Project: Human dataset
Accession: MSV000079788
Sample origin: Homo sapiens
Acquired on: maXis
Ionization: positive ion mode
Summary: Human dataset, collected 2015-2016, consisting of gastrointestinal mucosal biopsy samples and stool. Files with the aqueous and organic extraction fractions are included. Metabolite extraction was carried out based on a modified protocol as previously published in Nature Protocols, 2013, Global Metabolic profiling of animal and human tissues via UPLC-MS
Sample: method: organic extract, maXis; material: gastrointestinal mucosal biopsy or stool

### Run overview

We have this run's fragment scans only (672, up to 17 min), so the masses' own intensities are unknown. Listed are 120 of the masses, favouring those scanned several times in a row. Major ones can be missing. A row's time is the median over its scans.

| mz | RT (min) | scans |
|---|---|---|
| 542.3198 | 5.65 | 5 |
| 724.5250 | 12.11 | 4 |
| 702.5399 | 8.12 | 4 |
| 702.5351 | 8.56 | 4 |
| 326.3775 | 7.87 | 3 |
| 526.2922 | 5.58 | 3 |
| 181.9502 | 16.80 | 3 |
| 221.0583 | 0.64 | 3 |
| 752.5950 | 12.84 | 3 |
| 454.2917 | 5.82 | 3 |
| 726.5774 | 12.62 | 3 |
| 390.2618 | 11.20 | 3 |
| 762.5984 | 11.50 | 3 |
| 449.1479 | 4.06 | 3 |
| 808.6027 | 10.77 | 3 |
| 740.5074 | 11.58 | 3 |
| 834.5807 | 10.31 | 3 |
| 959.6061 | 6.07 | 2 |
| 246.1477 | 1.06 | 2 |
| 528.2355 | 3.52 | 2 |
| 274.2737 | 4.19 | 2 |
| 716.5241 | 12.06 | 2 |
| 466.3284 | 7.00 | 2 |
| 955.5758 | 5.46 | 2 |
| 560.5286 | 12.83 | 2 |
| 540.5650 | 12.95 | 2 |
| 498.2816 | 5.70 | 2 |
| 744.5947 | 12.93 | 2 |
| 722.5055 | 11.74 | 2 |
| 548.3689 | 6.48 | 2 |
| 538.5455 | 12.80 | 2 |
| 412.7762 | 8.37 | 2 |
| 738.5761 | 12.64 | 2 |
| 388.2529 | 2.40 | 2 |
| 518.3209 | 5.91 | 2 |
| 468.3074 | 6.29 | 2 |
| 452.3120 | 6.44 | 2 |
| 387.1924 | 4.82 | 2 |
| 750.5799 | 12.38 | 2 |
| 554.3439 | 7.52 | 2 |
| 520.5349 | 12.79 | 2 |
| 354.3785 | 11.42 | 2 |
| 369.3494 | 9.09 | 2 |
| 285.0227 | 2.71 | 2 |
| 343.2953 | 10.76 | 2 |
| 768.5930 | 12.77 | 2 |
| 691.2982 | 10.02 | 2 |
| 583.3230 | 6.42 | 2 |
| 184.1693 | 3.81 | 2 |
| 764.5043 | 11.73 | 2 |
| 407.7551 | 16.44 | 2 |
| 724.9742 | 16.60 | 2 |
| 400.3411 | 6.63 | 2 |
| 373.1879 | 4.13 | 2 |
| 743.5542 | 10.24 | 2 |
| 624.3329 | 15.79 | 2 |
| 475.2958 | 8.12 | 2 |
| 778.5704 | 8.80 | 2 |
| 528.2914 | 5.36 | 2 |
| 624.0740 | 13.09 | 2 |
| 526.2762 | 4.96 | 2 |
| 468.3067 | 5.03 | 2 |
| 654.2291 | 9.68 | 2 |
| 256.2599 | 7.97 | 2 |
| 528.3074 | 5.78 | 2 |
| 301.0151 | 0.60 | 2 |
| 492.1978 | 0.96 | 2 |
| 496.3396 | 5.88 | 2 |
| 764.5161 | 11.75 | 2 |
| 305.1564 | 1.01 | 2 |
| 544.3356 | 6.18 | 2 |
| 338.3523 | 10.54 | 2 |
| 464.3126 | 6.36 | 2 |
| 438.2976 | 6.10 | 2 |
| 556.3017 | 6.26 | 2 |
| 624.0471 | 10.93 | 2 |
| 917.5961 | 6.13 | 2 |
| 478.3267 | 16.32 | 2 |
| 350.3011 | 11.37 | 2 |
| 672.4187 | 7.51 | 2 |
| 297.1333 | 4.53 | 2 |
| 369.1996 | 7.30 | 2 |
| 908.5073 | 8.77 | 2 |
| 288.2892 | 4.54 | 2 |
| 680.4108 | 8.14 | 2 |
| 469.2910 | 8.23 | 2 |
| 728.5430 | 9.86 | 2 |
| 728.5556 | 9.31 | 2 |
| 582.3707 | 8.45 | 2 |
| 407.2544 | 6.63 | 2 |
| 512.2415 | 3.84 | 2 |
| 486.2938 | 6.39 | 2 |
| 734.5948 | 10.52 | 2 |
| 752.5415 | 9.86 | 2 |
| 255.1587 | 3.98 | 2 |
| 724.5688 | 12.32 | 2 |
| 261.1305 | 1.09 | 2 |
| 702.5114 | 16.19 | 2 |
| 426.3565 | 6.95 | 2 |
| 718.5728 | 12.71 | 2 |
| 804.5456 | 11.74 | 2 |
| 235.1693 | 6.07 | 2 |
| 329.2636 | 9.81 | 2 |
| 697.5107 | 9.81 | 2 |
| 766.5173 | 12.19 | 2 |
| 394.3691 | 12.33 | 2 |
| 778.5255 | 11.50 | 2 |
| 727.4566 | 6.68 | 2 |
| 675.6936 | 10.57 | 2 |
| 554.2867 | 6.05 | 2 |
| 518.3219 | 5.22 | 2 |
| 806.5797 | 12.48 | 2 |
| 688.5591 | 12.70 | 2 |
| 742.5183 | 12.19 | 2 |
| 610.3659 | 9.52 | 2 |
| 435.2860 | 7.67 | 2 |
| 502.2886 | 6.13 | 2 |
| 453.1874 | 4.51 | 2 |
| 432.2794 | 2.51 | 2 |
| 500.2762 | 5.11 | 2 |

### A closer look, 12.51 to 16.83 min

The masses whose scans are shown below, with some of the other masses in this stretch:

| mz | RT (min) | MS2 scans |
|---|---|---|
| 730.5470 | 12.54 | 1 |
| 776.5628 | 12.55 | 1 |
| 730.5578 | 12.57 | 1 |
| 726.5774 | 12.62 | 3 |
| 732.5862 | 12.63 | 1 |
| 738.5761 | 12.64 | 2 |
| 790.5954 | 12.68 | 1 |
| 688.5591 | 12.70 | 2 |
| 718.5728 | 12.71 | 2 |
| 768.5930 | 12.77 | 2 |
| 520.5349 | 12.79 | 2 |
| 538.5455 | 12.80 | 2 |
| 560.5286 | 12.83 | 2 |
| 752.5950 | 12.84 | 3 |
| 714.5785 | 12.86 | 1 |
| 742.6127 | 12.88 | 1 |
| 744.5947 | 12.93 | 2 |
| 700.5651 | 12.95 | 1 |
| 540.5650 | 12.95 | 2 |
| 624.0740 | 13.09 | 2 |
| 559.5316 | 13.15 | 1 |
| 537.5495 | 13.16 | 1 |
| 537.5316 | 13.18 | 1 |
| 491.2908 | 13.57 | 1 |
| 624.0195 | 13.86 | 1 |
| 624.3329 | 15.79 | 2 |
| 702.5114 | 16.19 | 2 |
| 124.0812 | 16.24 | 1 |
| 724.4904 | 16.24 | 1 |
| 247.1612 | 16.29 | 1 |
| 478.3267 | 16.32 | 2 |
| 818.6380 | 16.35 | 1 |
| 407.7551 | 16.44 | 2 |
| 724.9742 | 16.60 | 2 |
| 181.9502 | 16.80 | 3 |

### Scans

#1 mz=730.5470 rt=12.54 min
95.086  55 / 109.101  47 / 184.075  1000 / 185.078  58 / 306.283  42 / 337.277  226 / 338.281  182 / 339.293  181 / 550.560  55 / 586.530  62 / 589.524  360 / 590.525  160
Mass differences fit C2H8NO4P to 589.524. Fragments with one fitting formula: 95.086 C7H11+.

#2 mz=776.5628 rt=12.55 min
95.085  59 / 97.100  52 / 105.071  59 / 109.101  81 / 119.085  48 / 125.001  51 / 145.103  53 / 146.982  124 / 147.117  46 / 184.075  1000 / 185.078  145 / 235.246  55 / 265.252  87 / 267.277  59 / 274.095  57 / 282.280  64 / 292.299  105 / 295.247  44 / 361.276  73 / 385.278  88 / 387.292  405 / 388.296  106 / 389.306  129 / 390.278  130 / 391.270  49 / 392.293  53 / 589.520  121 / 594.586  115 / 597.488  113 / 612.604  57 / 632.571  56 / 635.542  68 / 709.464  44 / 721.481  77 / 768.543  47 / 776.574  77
Fragments with one fitting formula: 109.101 C8H13+, 105.071 C8H9+, 97.100 C7H13+, 95.085 C7H11+.

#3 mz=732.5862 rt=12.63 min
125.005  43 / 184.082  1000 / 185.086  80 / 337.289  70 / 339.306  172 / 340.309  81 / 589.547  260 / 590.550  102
The ion is C41H83NO7P+. A better scan would help confirm this.

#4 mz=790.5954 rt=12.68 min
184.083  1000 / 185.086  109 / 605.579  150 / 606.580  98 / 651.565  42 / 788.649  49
Probably PS O-37:1, C43H84NO9P, as [M+H]+. A better scan would help confirm this. Estimated probability 0.79.
Peaks: 606.580: C39H76NO3+ (loss of C4H9O6P); 651.565: C37H80O6P+ (loss of C6H5NO3)

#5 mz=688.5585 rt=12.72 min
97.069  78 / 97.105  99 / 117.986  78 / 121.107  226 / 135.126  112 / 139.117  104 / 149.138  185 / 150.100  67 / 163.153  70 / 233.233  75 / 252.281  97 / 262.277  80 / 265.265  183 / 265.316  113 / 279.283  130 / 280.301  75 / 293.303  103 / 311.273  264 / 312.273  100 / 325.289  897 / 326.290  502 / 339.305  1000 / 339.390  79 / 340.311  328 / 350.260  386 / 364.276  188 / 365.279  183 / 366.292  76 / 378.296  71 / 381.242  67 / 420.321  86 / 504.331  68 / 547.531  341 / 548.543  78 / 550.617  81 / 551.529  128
Fragments with one fitting formula: 149.138 C5H17N4O+.

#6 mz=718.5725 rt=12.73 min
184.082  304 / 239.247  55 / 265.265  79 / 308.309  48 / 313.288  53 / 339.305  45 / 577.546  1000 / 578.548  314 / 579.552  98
Tentative composition C40H81NO7P+. A better scan would help confirm this. Estimated probability 0.66.
Peaks: 313.288: C23H37+; 339.305: C25H39+

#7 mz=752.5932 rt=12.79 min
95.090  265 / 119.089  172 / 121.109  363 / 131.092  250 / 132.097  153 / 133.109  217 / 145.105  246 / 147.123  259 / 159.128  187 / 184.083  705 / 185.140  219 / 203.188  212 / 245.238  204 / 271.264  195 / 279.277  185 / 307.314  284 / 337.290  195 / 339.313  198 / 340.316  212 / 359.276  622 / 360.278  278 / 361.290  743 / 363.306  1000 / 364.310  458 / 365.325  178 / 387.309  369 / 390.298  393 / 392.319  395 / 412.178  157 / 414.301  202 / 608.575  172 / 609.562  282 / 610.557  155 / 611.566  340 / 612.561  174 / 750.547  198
Fragments with one fitting formula: 147.123 C5H15N4O+.

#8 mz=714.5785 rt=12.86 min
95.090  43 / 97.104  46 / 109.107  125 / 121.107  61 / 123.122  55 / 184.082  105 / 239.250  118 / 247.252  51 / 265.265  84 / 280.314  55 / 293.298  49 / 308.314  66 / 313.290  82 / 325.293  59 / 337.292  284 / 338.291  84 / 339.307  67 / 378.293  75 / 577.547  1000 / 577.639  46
Tentative composition C41H81NO6P+. This ion alone may not settle the call. Estimated probability 0.52.
Peaks: 313.290: C23H37+

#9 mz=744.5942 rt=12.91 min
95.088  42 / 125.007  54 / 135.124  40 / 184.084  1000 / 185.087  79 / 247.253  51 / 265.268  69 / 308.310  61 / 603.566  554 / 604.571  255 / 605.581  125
Tentative composition C42H83NO7P+. A better scan would help confirm this. Much of the strong signal is not assigned to this ion.

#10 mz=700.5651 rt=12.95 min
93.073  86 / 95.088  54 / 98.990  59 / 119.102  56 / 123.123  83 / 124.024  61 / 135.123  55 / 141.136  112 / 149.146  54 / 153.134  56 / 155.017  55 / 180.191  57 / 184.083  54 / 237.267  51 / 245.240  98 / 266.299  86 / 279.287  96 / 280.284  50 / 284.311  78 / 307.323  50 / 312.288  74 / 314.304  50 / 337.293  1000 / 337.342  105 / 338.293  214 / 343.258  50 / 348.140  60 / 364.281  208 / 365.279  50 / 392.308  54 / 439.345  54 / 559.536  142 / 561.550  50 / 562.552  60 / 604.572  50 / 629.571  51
Tentative composition C40H78NO8+. A better scan would help confirm this. Much of the strong signal is not assigned to this ion.

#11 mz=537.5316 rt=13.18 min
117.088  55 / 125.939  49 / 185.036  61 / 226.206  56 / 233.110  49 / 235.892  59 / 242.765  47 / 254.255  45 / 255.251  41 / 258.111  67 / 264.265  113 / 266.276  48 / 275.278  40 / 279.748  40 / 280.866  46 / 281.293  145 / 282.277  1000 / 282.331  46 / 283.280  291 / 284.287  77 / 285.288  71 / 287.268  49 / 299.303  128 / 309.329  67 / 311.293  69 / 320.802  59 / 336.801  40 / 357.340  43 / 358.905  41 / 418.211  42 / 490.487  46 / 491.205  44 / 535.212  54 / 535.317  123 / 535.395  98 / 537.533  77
Tentatively N-[2-(hexadecanoylamino)ethyl]hexadecanamide, CCCCCCCCCCCCCCCC(=O)NCCNC(=O)CCCCCCCCCCCCCCC or a related isomer (C34H68N2O2, [M+H]+). Estimated probability 0.58. Likely class: Fatty Acyls. A better scan would help confirm this.
Peaks: 281.293: C18H37N2+; 282.277: C18H36NO+; 285.288: C17H37N2O+; 287.268: C16H35N2O2+; 299.303: C18H39N2O+; 311.293: C20H39O2+; 537.533: precursor

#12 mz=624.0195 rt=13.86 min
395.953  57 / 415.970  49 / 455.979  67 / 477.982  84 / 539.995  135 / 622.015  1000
Likely inorganic or metal-containing ion. Estimated probability 0.80.

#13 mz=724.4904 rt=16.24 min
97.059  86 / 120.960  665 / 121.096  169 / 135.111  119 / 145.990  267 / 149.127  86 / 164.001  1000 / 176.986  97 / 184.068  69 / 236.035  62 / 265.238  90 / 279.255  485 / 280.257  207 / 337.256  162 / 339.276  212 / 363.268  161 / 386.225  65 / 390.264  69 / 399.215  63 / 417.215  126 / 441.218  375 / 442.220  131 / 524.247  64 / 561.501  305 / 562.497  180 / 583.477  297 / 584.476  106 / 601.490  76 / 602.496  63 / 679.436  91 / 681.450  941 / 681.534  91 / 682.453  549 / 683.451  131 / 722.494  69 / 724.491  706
Tentative composition C40H71NO8P+. Estimated probability 0.58.
Peaks: 363.268: C26H35O+; 390.264: C23H36NO4+; 584.476: C34H67NO4P+ (loss of C6H4O4); 679.436: C38H64O8P+ (loss of C2H7N); 681.450: C38H66O8P+ (loss of C2H5N); 724.491: precursor

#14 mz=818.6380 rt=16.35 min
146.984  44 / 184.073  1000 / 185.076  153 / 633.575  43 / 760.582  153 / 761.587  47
Tentative composition C47H90NNaO6P+. This ion alone may not settle the call. Estimated probability 0.87.
Peaks: 146.984: C4H4O4P+

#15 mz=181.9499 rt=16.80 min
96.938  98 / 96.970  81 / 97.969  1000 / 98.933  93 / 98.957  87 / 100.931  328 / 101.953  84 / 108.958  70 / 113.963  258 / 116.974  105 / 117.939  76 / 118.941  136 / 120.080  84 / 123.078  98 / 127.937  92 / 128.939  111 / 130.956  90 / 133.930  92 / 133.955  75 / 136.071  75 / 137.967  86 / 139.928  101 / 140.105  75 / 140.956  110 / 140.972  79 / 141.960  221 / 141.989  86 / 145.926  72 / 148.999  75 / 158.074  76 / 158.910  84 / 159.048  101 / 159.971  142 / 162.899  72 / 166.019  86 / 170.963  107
Likely inorganic or metal-containing ion. A better scan would help confirm this. Estimated probability 0.78.

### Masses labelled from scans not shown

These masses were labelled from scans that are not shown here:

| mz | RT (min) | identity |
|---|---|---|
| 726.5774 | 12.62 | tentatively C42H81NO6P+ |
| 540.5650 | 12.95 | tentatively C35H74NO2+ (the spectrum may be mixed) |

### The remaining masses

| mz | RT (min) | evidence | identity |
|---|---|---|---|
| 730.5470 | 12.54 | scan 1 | unknown |
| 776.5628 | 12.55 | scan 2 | unknown |
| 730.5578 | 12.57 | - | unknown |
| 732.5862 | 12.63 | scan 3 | probably C41H83NO7P+ |
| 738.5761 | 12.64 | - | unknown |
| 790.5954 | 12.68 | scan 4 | likely PS O-37:1, C43H84NO9P [M+H]+ |
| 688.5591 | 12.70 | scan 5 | unknown |
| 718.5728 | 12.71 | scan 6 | tentatively C40H81NO7P+ |
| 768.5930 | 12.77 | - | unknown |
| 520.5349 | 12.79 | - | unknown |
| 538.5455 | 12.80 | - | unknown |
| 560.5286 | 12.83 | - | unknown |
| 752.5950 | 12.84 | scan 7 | unknown |
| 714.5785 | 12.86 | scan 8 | tentatively C41H81NO6P+ |
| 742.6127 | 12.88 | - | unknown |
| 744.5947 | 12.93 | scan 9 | tentatively C42H83NO7P+ (the spectrum may be mixed) |
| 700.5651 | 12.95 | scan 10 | tentatively C40H78NO8+ (the spectrum may be mixed) |
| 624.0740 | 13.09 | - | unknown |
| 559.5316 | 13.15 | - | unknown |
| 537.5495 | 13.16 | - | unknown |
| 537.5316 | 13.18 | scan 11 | tentatively N-[2-(hexadecanoylamino)ethyl]hexadecanamide or an isomer, C34H68N2O2 [M+H]+, usually a lab contaminant |
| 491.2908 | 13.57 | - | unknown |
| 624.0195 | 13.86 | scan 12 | probably an inorganic or metal-containing ion |
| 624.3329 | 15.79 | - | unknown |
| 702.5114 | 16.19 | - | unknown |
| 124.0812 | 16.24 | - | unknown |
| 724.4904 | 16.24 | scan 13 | tentatively C40H71NO8P+ |
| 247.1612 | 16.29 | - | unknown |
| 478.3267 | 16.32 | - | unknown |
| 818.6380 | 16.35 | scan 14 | tentatively C47H90NNaO6P+ |
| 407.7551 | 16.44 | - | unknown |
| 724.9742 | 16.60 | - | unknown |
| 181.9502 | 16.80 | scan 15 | probably an inorganic or metal-containing ion |